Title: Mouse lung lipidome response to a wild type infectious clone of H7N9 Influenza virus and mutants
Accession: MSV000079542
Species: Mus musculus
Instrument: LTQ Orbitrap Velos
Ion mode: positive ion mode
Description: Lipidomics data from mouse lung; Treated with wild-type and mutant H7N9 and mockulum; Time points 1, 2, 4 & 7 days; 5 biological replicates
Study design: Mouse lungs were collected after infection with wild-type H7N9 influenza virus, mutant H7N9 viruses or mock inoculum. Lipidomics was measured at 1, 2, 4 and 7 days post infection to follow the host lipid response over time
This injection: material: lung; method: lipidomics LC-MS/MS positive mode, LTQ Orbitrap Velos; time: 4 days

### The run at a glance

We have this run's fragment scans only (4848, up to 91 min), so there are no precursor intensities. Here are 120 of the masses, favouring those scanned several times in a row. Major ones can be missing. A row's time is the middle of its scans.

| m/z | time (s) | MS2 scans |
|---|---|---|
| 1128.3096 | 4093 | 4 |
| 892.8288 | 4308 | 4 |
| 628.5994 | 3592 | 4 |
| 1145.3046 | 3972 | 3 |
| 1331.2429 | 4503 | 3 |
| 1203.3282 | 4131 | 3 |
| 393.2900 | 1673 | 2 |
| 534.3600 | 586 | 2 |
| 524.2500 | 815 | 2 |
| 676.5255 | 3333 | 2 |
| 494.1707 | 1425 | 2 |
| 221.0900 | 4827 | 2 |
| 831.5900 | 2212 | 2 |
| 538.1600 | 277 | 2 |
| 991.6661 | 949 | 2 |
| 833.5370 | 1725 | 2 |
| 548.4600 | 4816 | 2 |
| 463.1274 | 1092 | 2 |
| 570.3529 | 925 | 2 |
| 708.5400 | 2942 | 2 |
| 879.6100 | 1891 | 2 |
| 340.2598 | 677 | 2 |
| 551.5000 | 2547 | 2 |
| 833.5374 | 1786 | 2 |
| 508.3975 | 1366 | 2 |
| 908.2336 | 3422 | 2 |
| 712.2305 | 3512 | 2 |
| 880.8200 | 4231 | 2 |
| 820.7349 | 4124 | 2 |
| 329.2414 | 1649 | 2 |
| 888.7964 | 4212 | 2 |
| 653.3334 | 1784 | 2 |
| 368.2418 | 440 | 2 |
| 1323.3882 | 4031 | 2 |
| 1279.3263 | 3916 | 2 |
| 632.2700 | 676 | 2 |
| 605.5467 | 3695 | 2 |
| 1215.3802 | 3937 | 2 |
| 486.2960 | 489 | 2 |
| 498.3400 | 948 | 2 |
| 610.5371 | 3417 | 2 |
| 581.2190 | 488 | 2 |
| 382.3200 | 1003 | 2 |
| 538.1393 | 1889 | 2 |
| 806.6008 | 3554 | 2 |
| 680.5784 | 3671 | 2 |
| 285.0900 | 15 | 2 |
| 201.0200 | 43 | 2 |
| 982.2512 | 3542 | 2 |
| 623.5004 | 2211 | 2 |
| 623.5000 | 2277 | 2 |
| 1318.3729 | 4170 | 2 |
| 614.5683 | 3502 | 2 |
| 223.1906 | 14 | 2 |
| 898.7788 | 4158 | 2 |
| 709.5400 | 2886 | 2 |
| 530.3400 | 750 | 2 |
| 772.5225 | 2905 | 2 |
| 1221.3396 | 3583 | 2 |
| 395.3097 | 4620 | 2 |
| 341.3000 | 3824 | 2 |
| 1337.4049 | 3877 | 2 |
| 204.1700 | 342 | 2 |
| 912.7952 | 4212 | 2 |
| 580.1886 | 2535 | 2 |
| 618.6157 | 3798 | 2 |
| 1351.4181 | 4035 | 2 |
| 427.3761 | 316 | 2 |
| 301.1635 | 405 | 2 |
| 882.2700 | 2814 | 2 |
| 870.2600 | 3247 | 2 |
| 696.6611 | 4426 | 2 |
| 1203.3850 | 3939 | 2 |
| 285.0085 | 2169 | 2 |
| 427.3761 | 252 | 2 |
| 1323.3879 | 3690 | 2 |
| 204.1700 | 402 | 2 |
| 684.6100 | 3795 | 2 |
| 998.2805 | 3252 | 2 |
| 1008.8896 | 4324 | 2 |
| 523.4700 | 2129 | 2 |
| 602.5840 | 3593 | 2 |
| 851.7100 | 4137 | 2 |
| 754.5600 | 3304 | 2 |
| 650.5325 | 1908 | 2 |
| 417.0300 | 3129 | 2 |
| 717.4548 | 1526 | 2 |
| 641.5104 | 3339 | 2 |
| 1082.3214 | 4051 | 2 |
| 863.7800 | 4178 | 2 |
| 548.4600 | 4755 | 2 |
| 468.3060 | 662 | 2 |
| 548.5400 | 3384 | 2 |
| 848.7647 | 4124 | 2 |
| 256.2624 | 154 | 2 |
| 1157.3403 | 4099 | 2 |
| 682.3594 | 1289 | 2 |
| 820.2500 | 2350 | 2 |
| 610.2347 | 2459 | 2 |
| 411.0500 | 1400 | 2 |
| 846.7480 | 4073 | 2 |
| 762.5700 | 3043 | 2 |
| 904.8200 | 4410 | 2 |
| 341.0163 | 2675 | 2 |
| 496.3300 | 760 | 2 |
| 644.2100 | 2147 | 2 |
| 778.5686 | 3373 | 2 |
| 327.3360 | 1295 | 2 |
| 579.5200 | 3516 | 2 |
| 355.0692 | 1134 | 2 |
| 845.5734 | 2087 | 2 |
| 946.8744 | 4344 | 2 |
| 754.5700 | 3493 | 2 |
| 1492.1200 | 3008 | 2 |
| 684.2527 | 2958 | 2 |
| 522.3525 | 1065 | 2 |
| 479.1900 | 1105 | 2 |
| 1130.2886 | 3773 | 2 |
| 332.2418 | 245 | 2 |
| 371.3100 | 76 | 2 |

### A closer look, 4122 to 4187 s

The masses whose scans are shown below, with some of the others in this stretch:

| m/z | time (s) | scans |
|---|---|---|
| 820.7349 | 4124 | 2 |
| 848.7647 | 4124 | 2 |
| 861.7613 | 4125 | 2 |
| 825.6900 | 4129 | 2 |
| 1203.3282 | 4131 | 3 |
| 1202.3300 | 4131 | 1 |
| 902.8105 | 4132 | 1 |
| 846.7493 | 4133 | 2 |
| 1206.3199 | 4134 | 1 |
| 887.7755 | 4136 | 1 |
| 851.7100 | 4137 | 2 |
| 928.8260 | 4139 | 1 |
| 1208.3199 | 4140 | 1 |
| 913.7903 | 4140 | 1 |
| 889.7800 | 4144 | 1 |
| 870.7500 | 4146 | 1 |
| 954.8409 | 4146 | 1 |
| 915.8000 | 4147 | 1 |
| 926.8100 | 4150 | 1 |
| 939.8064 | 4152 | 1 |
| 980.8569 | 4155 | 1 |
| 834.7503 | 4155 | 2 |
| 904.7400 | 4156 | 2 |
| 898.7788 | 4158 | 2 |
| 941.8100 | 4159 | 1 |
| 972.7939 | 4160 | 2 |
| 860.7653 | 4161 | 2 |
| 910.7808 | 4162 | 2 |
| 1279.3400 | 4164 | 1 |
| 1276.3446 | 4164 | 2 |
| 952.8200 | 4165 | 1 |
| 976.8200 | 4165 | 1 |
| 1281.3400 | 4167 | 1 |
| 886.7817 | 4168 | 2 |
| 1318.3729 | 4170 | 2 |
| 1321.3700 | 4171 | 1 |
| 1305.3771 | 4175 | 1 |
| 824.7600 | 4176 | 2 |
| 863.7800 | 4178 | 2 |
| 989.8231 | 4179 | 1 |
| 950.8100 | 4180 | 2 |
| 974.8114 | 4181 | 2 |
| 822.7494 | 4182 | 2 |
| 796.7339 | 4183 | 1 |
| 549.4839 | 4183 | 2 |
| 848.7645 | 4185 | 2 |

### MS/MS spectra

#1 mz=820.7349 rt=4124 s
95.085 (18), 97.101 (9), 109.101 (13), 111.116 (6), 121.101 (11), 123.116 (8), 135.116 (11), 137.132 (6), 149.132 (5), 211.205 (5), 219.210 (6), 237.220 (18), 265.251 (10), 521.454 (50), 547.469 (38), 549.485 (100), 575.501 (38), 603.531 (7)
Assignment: Lipid: TG 48:2 (C51H94O6, [M+NH4]+).
Peak formulas, by exact mass: 95.085 C7H11+ | 97.101 C7H13+ | 109.101 C8H13+ | 111.116 C8H15+ | 121.101 C9H13+ | 123.116 C9H15+ | 135.116 C10H15+ | 137.132 C10H17+ | 149.132 C11H17+ | 211.205 C14H27O+ | 219.210 C16H27+ | 237.220 C16H29O+ | 265.251 C18H33O+ | 521.454 C33H61O4+ | 547.469 C35H63O4+ | 549.485 C35H65O4+ | 575.501 C37H67O4+ | 603.531 C39H71O4+

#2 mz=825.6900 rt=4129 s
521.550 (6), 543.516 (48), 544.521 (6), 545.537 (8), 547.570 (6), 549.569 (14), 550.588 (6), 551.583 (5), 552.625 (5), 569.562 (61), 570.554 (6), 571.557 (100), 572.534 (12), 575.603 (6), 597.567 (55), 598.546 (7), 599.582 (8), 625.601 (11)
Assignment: Appears at about the same time as scan 1, and the two masses fit one molecule, C51H94O6, as [M+NH4]+ there and [M+Na]+ here. The ion is then C51H94NaO6+.

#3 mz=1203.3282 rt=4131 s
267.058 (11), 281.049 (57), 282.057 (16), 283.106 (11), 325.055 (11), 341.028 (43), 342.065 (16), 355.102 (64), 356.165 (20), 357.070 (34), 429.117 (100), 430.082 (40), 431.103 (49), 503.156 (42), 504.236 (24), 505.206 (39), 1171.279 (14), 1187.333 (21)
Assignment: Likely siloxane background ion. A better scan would help confirm this. (p = 0.93)

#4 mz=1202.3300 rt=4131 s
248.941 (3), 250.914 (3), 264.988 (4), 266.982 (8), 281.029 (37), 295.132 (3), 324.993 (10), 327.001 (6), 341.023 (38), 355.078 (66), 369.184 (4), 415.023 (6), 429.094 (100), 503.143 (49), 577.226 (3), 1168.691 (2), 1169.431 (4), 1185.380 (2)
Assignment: Likely siloxane background ion. A better scan would help confirm this. (p = 0.93)

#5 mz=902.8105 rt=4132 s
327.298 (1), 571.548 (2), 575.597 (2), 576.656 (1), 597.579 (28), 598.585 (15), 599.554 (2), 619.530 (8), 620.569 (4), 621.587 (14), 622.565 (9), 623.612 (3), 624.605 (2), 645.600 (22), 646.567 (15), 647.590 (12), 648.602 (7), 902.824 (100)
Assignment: Best ion formula, uncertain: C57H108NO6+. (p = 0.90).
Peak formulas, by exact mass: 597.579 C38H77O4+ | 619.530 C39H71O5+ | 623.612 C44H79O+ | 624.605 C43H78NO+ | 645.600 C39H81O6+ | 902.824 precursor

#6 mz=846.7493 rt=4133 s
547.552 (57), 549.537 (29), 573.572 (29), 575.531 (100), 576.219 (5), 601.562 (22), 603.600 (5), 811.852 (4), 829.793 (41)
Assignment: Best ion formula, uncertain: C53H100NO6+. A better scan would help confirm this.

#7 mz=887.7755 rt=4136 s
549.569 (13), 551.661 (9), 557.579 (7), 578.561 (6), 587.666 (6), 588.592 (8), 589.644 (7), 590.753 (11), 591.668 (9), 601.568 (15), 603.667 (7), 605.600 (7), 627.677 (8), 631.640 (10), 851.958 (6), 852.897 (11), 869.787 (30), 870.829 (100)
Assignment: Ion formula C55H103N2O6+; adduct and structure open. This ion alone may not settle the call. Much of the strong signal is not assigned to this ion.

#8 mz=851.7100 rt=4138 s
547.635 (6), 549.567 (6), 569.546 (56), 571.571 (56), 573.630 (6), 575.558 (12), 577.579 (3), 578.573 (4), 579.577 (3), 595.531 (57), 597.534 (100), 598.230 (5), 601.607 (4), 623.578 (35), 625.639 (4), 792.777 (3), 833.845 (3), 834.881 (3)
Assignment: Ion formula C53H96NaO6+; adduct and structure open. A better scan would help confirm this.

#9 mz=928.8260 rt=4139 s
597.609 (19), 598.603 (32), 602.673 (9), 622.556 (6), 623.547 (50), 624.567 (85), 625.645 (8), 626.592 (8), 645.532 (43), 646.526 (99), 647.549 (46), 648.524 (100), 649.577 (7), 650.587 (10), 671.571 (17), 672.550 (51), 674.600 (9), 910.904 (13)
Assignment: Best ion formula, uncertain: C59H110NO6+.

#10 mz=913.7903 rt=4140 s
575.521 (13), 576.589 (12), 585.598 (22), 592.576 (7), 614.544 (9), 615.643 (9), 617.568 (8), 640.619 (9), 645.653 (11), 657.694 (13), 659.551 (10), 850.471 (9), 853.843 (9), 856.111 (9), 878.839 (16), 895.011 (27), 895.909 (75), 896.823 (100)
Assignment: Best ion formula, uncertain: C57H105N2O6+. This ion alone may not settle the call.

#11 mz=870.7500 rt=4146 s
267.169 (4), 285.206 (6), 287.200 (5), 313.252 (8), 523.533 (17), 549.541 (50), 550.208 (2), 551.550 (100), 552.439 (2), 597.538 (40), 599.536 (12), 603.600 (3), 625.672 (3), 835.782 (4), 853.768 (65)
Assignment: Ion formula C55H100NO6+; adduct and structure open.

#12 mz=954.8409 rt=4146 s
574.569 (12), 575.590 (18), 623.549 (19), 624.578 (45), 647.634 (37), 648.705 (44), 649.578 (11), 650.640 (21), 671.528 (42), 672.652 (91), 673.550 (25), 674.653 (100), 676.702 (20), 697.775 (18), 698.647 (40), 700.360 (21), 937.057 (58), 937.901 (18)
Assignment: Best ion formula, uncertain: C61H112NO6+. A better scan would help confirm this.

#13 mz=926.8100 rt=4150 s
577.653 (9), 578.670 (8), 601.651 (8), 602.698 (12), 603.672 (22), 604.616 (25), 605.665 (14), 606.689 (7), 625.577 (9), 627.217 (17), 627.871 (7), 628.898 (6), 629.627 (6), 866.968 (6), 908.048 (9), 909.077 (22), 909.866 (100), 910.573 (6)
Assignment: Best ion formula, uncertain: C59H108NO6+.

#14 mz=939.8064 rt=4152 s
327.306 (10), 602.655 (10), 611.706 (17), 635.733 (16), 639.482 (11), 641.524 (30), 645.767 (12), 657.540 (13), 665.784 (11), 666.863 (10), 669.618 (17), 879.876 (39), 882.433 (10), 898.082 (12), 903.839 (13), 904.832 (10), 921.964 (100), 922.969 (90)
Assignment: Best ion formula, uncertain: C59H107N2O6+. This ion alone may not settle the call.

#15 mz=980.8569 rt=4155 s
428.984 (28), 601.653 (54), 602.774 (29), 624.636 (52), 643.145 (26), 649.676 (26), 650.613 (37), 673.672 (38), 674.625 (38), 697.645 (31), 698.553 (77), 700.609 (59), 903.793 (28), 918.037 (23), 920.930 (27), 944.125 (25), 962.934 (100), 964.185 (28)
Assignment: Best ion formula, uncertain: C63H114NO6+.

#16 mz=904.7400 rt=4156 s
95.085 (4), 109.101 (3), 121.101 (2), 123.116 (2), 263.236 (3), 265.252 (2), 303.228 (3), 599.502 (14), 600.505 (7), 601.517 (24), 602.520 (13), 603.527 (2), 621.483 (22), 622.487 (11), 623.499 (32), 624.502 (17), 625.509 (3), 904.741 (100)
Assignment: Low-mass fragments fit 123.116 C9H15+, 121.101 C9H13+, 109.101 C8H13+, 95.085 C7H11+.

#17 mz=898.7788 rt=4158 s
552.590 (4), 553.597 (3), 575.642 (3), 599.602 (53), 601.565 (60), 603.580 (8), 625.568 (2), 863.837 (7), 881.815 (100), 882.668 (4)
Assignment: Ion formula C57H104NO6+; adduct and structure open. A better scan would help confirm this.

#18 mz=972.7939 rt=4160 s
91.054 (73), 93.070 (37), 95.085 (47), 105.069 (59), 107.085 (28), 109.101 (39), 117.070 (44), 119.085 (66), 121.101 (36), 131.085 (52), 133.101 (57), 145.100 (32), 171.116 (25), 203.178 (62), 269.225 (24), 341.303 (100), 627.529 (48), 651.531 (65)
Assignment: triacylglycerol; TG 60:10; C63H102O6; [M+NH4]+.
Peak formulas, by exact mass: 91.054 C7H7+ | 93.070 C7H9+ | 95.085 C7H11+ | 105.069 C8H9+ | 107.085 C8H11+ | 109.101 C8H13+ | 117.070 C9H9+ | 119.085 C9H11+ | 121.101 C9H13+ | 131.085 C10H11+ | 133.101 C10H13+ | 145.100 C11H13+ | 171.116 C13H15+ | 203.178 C15H23+ | 269.225 C20H29+ | 341.303 C21H41O3+ | 651.531 C43H71O4+

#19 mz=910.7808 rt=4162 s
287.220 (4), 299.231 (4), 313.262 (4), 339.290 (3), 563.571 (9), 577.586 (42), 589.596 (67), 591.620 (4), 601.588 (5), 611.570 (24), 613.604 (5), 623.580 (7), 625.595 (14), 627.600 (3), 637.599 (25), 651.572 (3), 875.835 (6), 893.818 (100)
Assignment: Best ion formula, uncertain: C58H104NO6+. A better scan would help confirm this.

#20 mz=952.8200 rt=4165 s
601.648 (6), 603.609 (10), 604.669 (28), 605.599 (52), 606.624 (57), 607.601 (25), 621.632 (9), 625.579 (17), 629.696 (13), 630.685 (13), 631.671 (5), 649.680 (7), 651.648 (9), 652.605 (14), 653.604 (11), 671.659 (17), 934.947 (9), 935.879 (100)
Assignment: Best ion formula, uncertain: C61H108NO6+. The selected precursor is its M+2 isotope peak.

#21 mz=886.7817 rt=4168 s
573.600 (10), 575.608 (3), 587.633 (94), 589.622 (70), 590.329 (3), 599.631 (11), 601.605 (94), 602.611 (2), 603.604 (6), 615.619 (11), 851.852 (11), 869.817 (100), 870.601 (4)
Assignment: Best ion formula, uncertain: C56H104NO6+. A better scan would help confirm this.

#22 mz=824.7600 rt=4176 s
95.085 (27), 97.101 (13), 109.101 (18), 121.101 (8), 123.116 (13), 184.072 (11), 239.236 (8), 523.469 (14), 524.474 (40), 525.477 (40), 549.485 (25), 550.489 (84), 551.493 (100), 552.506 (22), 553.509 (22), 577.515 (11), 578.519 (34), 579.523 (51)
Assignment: Low-mass fragments fit 123.116 C9H15+, 121.101 C9H13+, 109.101 C8H13+, 97.101 C7H13+, 95.085 C7H11+.

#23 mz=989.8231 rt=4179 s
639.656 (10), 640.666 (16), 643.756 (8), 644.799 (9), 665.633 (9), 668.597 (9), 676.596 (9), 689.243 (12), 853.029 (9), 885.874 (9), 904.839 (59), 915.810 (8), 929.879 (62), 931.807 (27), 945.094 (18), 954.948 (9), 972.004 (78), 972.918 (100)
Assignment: Best ion formula, uncertain: C63H109N2O6+. This ion alone may not settle the call.

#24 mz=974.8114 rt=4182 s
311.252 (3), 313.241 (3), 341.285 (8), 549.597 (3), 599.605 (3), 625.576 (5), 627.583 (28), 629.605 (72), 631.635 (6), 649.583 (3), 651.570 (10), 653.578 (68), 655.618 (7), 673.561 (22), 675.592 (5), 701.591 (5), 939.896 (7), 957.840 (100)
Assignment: Best ion formula, uncertain: C63H108NO6+.

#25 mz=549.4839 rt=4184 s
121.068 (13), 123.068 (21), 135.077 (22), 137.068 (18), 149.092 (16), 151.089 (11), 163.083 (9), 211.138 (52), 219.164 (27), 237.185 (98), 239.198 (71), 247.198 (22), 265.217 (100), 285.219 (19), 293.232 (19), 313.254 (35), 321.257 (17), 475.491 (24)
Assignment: Ion formula C35H65O4+; adduct and structure open. A better scan would help confirm this.

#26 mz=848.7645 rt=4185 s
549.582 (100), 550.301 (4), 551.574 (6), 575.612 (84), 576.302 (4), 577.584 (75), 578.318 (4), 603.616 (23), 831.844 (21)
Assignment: Ion formula C53H102NO6+; adduct and structure open. (p = 0.98). Likely class: Glycerolipids. A better scan would help confirm this.
Peak formulas, by exact mass: 551.574 C37H75O2+ | 575.612 C40H79O+

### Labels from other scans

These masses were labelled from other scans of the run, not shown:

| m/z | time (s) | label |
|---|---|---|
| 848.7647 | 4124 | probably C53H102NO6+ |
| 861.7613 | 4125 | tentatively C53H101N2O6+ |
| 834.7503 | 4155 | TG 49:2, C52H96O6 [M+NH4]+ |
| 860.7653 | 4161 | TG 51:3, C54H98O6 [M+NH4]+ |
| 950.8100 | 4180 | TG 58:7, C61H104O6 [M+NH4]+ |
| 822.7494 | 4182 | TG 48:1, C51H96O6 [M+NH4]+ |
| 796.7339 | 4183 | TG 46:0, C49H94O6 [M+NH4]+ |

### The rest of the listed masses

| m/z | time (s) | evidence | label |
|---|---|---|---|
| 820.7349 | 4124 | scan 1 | TG 48:2, C51H94O6 [M+NH4]+ |
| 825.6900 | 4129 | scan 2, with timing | probably [M+Na]+ of the molecule that gives 820.7349 (TG 48:2) |
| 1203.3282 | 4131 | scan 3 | probably a siloxane background ion |
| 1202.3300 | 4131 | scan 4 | probably a siloxane background ion |
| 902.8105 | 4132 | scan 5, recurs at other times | tentatively C57H108NO6+ (perhaps background, or a peak's tail) |
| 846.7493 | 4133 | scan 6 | tentatively C53H100NO6+ |
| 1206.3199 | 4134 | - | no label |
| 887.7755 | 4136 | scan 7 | probably C55H103N2O6+ (the spectrum may be mixed) |
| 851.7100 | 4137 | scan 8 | probably C53H96NaO6+ |
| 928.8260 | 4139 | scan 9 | tentatively C59H110NO6+ |
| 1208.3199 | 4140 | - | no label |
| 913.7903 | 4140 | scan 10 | tentatively C57H105N2O6+ |
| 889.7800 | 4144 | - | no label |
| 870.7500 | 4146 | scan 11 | probably C55H100NO6+ |
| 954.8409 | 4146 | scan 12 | tentatively C61H112NO6+ |
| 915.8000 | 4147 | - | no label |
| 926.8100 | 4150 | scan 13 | tentatively C59H108NO6+ |
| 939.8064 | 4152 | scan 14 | tentatively C59H107N2O6+ |
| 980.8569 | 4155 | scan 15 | tentatively C63H114NO6+ |
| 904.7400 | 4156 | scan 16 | no label |
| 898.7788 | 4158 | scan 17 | probably C57H104NO6+ |
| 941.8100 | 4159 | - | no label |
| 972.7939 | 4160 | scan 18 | TG 60:10, C63H102O6 [M+NH4]+ |
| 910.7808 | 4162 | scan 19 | tentatively C58H104NO6+ |
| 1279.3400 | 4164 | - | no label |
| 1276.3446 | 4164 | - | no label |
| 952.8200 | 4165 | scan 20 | perhaps an isotope peak of C61H108NO6+ |
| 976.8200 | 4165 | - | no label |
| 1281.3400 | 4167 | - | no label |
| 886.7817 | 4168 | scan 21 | tentatively C56H104NO6+ |
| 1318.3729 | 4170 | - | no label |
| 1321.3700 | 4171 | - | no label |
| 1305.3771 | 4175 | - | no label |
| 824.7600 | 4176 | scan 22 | no label |
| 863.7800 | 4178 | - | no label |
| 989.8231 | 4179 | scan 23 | tentatively C63H109N2O6+ |
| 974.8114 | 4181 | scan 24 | tentatively C63H108NO6+ |
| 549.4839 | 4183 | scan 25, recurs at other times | probably C35H65O4+ (perhaps background, or a peak's tail) |
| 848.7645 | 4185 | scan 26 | probably C53H102NO6+ |

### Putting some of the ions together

- At 4124 s, 2 masses probably come from one molecule, TG 48:2 (C51H94O6): 820.7349 [M+NH4]+ and 825.6900 [M+Na]+.